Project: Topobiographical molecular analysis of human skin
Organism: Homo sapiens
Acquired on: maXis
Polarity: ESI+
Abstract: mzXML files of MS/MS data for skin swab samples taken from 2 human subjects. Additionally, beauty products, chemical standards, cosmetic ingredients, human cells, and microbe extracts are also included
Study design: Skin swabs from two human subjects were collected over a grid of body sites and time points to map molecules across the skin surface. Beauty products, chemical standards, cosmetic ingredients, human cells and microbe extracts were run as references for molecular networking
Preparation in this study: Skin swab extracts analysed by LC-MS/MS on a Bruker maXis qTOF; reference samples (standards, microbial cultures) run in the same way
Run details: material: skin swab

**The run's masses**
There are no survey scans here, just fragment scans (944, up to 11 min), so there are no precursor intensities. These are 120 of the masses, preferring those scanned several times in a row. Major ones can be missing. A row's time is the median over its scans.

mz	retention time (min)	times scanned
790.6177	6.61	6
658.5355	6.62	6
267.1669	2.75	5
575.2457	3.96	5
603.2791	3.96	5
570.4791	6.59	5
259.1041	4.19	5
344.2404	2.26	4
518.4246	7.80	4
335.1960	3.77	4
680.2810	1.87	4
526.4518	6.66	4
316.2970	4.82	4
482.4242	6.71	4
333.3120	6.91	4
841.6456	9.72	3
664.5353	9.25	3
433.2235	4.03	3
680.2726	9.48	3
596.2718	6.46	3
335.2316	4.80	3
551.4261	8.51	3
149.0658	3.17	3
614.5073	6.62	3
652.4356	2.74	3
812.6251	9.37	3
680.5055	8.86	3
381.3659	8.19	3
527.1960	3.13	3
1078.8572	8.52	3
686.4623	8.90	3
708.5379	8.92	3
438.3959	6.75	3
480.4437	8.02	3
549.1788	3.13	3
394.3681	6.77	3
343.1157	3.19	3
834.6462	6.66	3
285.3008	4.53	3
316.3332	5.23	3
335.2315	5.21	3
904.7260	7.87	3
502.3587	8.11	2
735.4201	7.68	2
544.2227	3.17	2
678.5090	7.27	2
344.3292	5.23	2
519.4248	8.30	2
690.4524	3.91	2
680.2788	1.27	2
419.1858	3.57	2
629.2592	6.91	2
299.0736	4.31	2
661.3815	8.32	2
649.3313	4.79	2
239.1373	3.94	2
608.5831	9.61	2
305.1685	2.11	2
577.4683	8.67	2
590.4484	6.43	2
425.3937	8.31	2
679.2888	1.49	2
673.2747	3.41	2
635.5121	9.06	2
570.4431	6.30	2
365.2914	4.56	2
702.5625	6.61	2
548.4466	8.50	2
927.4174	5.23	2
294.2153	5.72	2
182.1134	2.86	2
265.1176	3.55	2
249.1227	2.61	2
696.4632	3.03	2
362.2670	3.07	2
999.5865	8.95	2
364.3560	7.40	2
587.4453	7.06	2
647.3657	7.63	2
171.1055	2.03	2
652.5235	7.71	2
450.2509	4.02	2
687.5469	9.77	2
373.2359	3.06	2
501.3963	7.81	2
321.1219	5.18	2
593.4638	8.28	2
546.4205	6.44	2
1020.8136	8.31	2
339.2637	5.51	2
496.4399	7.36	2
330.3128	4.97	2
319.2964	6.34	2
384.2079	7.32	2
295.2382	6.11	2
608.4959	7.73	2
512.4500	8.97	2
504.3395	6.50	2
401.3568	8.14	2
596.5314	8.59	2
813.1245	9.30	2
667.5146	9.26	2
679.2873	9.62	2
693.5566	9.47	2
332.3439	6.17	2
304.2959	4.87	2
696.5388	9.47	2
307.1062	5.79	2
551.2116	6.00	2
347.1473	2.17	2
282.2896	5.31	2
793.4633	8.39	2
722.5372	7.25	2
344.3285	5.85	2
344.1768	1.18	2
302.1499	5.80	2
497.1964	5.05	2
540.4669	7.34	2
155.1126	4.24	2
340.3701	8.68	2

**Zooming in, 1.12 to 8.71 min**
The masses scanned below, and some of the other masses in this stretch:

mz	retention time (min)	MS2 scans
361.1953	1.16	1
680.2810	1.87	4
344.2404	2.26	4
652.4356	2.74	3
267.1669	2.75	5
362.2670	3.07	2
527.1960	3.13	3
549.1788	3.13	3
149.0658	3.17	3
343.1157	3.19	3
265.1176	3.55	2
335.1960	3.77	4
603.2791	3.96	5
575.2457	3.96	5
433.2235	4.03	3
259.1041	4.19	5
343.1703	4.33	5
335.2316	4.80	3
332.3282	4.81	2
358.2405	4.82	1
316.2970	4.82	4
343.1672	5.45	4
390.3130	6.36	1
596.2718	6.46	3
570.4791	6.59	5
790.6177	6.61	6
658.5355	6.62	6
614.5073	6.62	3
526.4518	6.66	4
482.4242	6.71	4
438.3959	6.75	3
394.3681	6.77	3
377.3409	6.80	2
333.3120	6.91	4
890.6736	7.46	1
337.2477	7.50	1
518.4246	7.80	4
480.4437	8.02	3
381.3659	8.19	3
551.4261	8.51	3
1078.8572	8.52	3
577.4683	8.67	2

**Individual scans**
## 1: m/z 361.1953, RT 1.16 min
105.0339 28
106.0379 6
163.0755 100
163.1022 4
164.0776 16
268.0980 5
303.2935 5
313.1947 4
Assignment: Ion formula probably C16H29N2O7+. This ion alone may not settle the call.
Peak assignments:
105.0339: C7H5O+
163.0755: C10H11O2+

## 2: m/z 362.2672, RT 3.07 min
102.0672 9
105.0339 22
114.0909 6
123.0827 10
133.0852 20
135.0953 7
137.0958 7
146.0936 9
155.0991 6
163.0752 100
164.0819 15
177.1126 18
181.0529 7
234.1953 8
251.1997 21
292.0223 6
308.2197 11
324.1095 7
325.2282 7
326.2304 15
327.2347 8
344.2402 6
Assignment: Ion formula probably C22H36NO3+.
Peak assignments:
105.0339: C7H5O+
114.0909: C6H12NO+
137.0958: C9H13O+
163.0752: C10H11O2+
251.1997: C16H27O2+
308.2197: C18H30NO3+ (loss of C4H6)

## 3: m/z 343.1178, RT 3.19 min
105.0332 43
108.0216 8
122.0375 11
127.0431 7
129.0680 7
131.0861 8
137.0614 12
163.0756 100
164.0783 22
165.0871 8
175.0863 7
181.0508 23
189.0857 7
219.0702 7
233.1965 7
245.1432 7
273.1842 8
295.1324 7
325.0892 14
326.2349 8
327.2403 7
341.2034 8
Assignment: Ion formula probably C19H19O6+.
Peak assignments:
105.0332: C7H5O+
129.0680: C10H9+
131.0861: C10H11+
163.0756: C10H11O2+

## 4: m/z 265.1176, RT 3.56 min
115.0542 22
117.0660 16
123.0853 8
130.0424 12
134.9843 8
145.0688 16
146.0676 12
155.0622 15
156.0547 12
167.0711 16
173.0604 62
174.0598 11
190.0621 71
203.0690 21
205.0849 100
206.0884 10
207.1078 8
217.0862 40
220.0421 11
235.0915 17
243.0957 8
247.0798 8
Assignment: The ion is C13H17N2O4+. A better scan would help confirm this.
Peak assignments:
115.0542: C9H7+
117.0660: C4H9N2O2+
167.0711: C9H11O3+ (loss of C4H6N2O)
173.0604: C11H9O2+ (loss of C2H8N2O2)
203.0690: C12H11O3+ (loss of CH6N2O)
205.0849: C12H13O3+ (loss of CH4N2O)

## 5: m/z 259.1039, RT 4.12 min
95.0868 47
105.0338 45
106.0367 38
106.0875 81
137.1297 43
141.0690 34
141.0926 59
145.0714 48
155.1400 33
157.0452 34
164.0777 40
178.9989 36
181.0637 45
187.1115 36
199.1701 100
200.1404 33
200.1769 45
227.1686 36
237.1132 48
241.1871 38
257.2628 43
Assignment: Ion formula probably C12H16N2NaO3+. This ion alone may not settle the call.

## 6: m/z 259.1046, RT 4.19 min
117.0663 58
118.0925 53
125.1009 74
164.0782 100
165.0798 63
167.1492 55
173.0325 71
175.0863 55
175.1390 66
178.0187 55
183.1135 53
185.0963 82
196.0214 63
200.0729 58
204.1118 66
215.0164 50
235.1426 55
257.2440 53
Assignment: Ion formula probably C12H16N2NaO3+. This ion alone may not settle the call.

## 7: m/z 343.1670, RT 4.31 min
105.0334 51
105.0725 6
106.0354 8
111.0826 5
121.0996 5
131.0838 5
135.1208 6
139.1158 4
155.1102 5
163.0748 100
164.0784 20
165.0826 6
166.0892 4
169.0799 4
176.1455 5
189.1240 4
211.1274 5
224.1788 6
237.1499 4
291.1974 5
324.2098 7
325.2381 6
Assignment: Ion formula probably C19H23N2O4+. A better scan would help confirm this.
Peak assignments:
105.0334: C7H5O+
121.0996: C9H13+
131.0838: C10H11+
163.0748: C10H11O2+
189.1240: C8H17N2O3+

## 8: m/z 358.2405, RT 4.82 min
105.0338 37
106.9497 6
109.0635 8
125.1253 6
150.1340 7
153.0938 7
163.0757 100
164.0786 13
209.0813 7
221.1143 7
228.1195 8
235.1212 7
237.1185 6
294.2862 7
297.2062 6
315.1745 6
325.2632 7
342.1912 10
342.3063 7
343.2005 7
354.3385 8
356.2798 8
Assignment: Ion formula probably C22H32NO3+.
Peak assignments:
105.0338: C7H5O+
109.0635: C7H9O+
163.0757: C10H11O2+
221.1143: C13H17O3+

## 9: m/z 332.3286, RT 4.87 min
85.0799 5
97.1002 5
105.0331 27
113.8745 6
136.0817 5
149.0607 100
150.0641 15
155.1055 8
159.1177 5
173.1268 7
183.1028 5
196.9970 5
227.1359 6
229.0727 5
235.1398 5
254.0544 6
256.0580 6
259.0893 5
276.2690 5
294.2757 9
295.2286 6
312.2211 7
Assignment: Ion formula probably C23H42N+. A better scan would help confirm this. Some main peaks are unassigned, so the spectrum may be mixed.

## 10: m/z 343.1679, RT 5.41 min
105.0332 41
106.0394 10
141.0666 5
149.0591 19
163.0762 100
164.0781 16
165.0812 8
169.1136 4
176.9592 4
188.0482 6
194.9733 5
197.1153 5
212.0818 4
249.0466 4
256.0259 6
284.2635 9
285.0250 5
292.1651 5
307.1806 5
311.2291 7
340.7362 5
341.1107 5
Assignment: Ion formula probably C19H23N2O4+. A better scan would help confirm this.
Peak assignments:
105.0332: C7H5O+
141.0666: C6H9N2O2+
149.0591: C9H9O2+
163.0762: C10H11O2+
197.1153: C11H17O3+

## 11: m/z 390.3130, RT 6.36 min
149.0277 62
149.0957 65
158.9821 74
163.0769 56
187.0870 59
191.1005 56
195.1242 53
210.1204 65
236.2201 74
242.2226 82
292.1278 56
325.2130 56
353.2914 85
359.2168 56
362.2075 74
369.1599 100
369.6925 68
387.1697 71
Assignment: Ion formula probably C23H45KNO+. This ion alone may not settle the call.

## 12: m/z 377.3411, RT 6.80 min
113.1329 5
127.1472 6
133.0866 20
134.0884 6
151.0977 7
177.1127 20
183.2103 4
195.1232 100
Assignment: Ion formula probably C23H46NaO2+. This ion alone may not settle the call. Some main peaks are unassigned, so the spectrum may be mixed.

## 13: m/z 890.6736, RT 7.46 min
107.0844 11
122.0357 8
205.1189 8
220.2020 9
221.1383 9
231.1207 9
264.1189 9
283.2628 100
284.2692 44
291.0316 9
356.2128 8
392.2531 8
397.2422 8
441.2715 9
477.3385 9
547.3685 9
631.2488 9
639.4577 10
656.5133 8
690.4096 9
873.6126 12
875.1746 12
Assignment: Ion formula probably C49H97NO10P+.
Peak assignments:
107.0844: C8H11+
205.1189: C13H17O2+
231.1207: C11H19O5+
283.2628: C18H35O2+
639.4577: C33H68O9P+

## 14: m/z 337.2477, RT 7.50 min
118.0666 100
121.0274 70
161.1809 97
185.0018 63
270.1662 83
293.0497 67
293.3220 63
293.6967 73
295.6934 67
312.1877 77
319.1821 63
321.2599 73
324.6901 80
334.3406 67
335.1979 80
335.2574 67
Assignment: Ion formula probably C22H34NaO+. This ion alone may not settle the call.

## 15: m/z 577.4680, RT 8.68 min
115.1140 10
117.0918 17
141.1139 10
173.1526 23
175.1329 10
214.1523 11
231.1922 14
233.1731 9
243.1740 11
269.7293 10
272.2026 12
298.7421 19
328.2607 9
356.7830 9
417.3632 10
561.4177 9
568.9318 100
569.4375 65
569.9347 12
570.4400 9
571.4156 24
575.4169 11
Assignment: Ion formula probably C32H65O8+.

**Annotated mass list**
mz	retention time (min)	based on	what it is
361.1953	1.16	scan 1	tentatively C16H29N2O7+
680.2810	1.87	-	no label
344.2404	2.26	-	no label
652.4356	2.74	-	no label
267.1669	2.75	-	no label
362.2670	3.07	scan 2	tentatively C22H36NO3+
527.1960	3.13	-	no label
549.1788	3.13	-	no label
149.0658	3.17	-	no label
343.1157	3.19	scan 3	tentatively C19H19O6+
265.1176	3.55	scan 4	probably C13H17N2O4+
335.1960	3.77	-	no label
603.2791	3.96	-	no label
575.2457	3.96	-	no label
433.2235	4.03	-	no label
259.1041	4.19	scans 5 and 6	tentatively C12H16N2NaO3+
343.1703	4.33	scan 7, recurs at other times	tentatively C19H23N2O4+ (perhaps background, or a peak's tail)
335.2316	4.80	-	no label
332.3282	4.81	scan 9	tentatively C23H42N+ (the spectrum may be mixed)
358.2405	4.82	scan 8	tentatively C22H32NO3+
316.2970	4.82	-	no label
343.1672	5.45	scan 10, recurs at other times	tentatively C19H23N2O4+ (perhaps background, or a peak's tail)
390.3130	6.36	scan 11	tentatively C23H45KNO+
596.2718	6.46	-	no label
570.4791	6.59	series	likely an ethoxylated polymer, in a series with steps of C2H4O
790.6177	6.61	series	likely an ethoxylated polymer, in a series with steps of C2H4O
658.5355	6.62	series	likely an ethoxylated polymer, in a series with steps of C2H4O
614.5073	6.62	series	likely an ethoxylated polymer, in a series with steps of C2H4O
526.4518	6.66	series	likely an ethoxylated polymer, in a series with steps of C2H4O
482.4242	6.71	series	likely an ethoxylated polymer, in a series with steps of C2H4O
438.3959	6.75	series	likely an ethoxylated polymer, in a series with steps of C2H4O
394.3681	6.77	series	likely an ethoxylated polymer, in a series with steps of C2H4O
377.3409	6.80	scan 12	tentatively C23H46NaO2+ (the spectrum may be mixed), in a PEG-type series, so probably a contaminant
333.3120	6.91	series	likely an ethoxylated polymer, in a series with steps of C2H4O
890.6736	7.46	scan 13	tentatively C49H97NO10P+, in a PEG-type series, so probably a contaminant
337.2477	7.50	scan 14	tentatively C22H34NaO+
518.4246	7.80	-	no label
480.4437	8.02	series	likely an ethoxylated polymer, in a series with steps of C2H4O
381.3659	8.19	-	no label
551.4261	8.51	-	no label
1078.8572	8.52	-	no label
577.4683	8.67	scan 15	tentatively C32H65O8+